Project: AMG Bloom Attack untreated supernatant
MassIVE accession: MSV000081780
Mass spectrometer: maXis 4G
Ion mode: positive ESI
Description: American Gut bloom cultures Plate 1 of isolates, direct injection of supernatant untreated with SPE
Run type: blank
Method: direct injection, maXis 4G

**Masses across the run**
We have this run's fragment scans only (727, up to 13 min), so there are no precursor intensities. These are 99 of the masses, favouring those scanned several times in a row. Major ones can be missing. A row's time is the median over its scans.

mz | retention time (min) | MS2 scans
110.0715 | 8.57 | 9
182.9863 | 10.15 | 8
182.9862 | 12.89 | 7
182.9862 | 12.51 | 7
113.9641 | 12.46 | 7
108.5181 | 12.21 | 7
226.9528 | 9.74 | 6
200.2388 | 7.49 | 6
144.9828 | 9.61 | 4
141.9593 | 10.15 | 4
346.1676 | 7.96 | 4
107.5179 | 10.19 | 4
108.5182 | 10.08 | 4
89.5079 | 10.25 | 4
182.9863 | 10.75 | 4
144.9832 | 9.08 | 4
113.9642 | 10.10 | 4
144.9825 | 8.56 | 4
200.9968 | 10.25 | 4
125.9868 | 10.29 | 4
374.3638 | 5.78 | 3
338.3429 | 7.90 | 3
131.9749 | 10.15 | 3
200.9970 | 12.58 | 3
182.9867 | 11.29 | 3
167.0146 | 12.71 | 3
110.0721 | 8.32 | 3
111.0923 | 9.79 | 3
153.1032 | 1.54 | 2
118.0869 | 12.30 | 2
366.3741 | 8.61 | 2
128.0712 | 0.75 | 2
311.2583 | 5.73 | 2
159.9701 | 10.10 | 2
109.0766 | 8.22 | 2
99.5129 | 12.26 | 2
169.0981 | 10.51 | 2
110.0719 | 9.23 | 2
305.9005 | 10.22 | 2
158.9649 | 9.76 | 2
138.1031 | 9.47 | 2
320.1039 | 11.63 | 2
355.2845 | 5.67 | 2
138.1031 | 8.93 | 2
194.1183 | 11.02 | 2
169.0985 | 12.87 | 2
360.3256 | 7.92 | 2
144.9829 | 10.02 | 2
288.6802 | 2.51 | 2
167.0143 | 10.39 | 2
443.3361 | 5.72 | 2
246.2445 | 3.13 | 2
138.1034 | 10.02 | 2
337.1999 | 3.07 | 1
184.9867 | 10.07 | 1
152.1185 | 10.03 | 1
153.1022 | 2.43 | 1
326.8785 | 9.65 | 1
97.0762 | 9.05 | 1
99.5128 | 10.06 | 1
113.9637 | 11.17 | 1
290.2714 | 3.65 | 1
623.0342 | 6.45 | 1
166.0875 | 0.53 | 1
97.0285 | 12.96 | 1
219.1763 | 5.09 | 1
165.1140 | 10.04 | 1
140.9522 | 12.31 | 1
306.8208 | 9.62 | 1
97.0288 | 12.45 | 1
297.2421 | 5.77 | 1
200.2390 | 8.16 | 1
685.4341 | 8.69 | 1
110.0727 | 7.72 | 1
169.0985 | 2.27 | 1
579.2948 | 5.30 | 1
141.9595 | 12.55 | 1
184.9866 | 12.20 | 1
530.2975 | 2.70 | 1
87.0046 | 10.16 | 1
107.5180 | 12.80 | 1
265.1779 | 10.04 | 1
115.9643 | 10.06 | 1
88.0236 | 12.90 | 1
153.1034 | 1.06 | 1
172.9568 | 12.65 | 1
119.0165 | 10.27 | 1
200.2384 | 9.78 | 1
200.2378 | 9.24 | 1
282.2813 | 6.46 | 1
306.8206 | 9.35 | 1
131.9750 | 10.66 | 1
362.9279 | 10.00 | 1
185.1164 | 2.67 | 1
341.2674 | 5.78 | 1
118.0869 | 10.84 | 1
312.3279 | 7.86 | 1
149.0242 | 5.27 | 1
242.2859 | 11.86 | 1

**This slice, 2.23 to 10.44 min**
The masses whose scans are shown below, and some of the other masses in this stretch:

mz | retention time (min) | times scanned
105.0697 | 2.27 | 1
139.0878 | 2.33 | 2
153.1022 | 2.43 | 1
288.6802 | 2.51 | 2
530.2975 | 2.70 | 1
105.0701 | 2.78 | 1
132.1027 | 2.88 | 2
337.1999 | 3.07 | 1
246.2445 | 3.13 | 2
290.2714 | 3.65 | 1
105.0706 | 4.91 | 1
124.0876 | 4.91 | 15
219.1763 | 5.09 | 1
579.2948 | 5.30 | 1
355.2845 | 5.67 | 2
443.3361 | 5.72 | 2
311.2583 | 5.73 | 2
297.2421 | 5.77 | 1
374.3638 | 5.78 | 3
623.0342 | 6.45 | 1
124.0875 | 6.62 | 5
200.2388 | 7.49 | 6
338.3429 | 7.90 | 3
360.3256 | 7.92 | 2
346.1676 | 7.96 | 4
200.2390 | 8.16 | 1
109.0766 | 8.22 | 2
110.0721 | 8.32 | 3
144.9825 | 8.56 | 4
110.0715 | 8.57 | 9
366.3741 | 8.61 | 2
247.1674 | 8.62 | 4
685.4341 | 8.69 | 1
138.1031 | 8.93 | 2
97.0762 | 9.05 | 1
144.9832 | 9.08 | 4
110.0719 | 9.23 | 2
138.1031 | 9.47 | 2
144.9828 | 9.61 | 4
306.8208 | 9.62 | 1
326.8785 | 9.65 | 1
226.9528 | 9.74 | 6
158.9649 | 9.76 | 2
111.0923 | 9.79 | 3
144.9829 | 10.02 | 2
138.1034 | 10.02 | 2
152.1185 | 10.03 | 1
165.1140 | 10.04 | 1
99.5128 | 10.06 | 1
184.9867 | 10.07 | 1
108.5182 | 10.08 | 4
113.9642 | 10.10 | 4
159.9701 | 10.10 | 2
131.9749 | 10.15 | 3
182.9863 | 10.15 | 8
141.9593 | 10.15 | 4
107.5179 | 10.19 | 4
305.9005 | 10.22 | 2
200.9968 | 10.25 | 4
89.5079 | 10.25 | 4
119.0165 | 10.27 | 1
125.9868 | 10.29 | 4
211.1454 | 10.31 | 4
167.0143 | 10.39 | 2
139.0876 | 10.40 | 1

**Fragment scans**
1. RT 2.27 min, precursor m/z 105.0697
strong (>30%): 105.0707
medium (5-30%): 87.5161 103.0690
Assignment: Ion formula probably C8H9+. This scan alone may not settle the call.

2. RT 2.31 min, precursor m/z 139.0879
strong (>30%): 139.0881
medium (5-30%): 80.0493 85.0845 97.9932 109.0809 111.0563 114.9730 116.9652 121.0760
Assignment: Neutral losses: H2O to 121.0760, C2H4 to 111.0563. Ion formula probably C7H11N2O+. This scan alone may not settle the call.

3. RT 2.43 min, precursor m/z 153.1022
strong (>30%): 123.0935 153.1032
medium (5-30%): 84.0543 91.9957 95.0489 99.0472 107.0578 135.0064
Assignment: Ion formula probably C8H13N2O+.

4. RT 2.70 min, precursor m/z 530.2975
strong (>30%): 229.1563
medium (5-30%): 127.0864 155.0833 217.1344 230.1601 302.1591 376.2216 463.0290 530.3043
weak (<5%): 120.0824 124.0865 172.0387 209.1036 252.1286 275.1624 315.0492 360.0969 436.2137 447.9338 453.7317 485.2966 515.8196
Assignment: Assigned product ions: 302.1591 C14H24NO6+, 229.1563 C11H21N2O3+, 217.1344 C13H17N2O+, 127.0864 C6H11N2O+. Ion formula probably C27H40N5O6+.
Ranked candidates for C27H39N5O6 [M+H]+:
  CCC(C)C(NC(=O)C1CCCN1C(=O)C(Cc1ccccc1)NC(=O)C1CCCN1C(=O)CN)C(=O)O, p=0.18
  CC=C(NC(=O)C(C)N)C(=O)NC(Cc1ccccc1)C(=O)N1CCCC1C(=O)NC(CC(C)C)C(=O)O (in silico), p=0.05
  CC(C)CC(NC(=O)C1CCCN1C(=O)C(Cc1ccccc1)NC(=O)C1CCCN1C(=O)CN)C(=O)O, p=0.04
  not listed, p=0.73

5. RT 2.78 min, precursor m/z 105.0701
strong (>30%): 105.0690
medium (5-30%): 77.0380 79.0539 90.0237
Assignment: Assigned ions: 79.0539 C6H7+, 77.0380 C6H5+. The ion is C8H9+.

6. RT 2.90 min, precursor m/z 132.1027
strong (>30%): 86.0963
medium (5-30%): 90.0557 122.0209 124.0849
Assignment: Assigned product ions: 90.0557 C3H8NO2+, 86.0963 C5H12N+. Likely formula C6H13NO2 ([M+H]+, ion C6H14NO2+).
Ranked candidates for C6H13NO2 [M+H]+:
  Isoleucine, CCC(C)C(N)C(=O)O, p=0.26
  Leucine, CC(C)CC(N)C(=O)O, p=0.05
  not listed, p=0.69

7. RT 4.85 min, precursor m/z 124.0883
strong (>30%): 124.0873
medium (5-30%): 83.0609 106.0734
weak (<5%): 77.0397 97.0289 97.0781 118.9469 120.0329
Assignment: Neutral losses: HCN to 97.0781. By mass alone: 83.0609 C4H7N2+. No confident formula. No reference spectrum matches.

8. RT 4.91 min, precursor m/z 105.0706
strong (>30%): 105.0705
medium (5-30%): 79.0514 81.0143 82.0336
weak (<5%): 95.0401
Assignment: The ion is C8H9+. This scan alone may not settle the call.

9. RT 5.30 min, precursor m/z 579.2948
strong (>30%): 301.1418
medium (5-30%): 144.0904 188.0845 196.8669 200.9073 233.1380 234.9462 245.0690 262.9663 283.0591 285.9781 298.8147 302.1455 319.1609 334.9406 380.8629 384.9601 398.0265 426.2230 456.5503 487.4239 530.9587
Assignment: Ion formula probably C32H44NaO8+. Another ion of the same compound would help confirm this.

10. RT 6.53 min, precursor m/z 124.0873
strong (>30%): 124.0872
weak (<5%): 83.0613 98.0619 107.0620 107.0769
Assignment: The ion is C6H10N3+.

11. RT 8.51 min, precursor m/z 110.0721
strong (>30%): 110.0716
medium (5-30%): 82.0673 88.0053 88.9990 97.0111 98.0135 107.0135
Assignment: Ion formula probably C5H8N3+. This scan alone may not settle the call.

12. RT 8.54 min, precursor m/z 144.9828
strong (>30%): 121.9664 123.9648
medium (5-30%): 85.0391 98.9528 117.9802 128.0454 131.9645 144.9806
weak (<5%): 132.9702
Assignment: Reads as inorganic or metal-containing ion.

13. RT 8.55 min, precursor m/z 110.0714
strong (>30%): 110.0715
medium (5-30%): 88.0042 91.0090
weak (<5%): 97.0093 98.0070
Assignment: Likely formula C5H7N3 ([M+H]+, ion C5H8N3+).

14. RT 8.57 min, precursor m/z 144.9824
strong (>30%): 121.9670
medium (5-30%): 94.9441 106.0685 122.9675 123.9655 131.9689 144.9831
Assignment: Reads as inorganic or metal-containing ion.

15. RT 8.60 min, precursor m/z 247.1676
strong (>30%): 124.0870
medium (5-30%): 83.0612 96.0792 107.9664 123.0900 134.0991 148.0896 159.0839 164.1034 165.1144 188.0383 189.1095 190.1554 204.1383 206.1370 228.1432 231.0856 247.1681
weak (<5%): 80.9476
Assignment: Ion formula probably C12H19N6+. This scan alone may not settle the call.

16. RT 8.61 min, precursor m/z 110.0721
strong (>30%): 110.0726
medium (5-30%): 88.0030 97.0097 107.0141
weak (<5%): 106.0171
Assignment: Likely formula C5H7N3 ([M+H]+, ion C5H8N3+).

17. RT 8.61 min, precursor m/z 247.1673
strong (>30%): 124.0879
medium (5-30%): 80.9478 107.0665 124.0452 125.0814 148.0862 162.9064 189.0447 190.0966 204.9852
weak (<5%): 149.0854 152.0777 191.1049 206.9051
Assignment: Ion formula probably C12H19N6+.

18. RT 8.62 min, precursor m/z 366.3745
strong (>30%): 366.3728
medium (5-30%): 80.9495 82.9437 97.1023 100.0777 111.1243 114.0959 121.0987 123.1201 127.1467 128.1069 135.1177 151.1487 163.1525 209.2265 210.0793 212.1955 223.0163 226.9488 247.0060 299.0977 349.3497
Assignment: Fragments: 209.2265 C15H29+, 151.1487 C11H19+, 135.1177 C10H15+, 128.1069 C7H14NO+, 97.1023 C7H13+. Ion formula probably C24H48NO+.

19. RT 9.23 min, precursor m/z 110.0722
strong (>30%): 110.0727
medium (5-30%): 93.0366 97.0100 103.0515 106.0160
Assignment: Ion formula probably C5H8N3+. This scan alone may not settle the call.

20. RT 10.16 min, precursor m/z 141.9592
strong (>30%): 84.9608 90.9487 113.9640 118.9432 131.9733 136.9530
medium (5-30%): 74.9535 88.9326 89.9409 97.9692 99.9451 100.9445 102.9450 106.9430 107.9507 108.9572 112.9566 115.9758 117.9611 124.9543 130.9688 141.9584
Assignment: Reads as inorganic or metal-containing ion.

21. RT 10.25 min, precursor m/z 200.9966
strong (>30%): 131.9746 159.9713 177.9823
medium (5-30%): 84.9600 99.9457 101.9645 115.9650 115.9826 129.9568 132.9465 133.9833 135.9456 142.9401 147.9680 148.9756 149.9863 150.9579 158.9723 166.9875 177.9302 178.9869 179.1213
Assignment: Reads as inorganic or metal-containing ion. This scan alone may not settle the call.

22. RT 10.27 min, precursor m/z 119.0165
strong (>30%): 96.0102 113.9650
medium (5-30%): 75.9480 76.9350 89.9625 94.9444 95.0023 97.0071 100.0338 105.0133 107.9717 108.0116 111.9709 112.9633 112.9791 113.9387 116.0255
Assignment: Reads as inorganic or metal-containing ion.

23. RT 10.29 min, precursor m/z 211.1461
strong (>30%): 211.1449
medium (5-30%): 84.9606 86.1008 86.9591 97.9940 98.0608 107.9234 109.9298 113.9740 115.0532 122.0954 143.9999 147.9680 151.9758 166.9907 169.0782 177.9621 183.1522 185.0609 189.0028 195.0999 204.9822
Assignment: Ion formula probably C11H19N2O2+. This scan alone may not settle the call.

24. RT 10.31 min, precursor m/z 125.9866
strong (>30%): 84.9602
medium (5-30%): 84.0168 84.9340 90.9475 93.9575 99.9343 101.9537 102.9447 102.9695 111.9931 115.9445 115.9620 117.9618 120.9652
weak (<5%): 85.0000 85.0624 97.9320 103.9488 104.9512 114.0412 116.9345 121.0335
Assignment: Reads as inorganic or metal-containing ion.

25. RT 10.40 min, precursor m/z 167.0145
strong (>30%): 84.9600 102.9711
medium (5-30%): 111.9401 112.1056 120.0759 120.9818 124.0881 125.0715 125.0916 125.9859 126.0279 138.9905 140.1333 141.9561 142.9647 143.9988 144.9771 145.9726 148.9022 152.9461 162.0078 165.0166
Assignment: Probably not a sample metabolite as such: calcium adduct ion, CaC5H7N2O2+.

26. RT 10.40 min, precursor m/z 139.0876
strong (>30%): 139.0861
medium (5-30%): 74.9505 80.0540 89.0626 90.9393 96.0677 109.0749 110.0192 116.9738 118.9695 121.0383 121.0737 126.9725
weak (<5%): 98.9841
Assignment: Ion formula probably C7H11N2O+. This scan alone may not settle the call.

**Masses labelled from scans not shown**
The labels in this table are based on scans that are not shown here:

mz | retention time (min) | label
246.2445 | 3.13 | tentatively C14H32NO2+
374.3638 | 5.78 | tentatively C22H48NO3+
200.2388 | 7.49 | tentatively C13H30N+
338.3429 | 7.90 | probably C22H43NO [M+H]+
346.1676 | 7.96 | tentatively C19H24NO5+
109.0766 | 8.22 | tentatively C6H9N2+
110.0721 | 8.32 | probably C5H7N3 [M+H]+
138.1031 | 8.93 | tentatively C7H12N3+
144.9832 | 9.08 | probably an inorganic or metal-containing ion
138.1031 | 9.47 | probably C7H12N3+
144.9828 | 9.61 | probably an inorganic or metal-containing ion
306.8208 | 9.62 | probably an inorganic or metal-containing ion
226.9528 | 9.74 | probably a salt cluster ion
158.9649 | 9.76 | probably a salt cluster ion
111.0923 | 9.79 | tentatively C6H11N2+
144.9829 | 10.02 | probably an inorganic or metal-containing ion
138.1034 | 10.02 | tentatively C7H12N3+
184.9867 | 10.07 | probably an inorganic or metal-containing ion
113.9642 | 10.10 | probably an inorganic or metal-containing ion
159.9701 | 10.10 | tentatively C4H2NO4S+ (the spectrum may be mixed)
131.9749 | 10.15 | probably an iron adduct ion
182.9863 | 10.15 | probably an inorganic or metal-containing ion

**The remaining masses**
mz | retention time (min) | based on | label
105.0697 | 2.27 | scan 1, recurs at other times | tentatively C8H9+ (perhaps background, or a peak's tail)
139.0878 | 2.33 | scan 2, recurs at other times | tentatively C7H11N2O+ (perhaps background, or a peak's tail)
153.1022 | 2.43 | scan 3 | tentatively C8H13N2O+
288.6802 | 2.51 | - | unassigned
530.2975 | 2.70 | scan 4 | tentatively C27H40N5O6+
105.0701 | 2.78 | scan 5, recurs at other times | C8H9+ (perhaps background, or a peak's tail)
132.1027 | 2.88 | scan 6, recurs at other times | probably C6H13NO2 [M+H]+ (perhaps background, or a peak's tail)
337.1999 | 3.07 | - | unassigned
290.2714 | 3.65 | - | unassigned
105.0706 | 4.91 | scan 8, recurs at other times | probably C8H9+ (perhaps background, or a peak's tail)
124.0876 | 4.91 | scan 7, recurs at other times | unassigned (perhaps background, or a peak's tail)
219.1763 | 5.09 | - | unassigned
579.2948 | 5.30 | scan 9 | tentatively C32H44NaO8+
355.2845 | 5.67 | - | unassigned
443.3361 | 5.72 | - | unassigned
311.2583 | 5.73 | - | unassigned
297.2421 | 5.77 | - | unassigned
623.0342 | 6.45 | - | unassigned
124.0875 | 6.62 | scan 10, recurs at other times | C6H10N3+ (perhaps background, or a peak's tail)
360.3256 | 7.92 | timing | probably [M+Na]+ of the molecule that gives 338.3429 (C22H43NO)
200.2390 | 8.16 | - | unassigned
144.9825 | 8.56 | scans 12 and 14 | probably an inorganic or metal-containing ion
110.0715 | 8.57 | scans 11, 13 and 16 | probably C5H7N3 [M+H]+
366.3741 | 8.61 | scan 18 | tentatively C24H48NO+
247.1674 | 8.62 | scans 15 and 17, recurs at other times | tentatively C12H19N6+ (perhaps background, or a peak's tail)
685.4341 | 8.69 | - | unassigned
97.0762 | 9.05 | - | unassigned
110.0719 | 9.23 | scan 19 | tentatively C5H8N3+
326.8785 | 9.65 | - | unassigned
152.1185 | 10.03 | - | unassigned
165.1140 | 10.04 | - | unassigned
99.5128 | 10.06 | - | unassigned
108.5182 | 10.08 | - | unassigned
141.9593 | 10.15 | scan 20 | probably an inorganic or metal-containing ion
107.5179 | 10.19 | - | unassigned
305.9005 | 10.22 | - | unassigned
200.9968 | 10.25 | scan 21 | probably an inorganic or metal-containing ion
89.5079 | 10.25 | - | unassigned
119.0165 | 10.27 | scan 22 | probably an inorganic or metal-containing ion
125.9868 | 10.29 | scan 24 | probably an inorganic or metal-containing ion
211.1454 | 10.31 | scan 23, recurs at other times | tentatively C11H19N2O2+ (perhaps background, or a peak's tail)
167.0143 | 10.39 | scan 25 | probably a calcium adduct ion
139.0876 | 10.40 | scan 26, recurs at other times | tentatively C7H11N2O+ (perhaps background, or a peak's tail)

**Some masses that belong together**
- At 7.90 min, 2 masses probably come from one molecule, C22H43NO: 338.3429 [M+H]+ and 360.3256 [M+Na]+.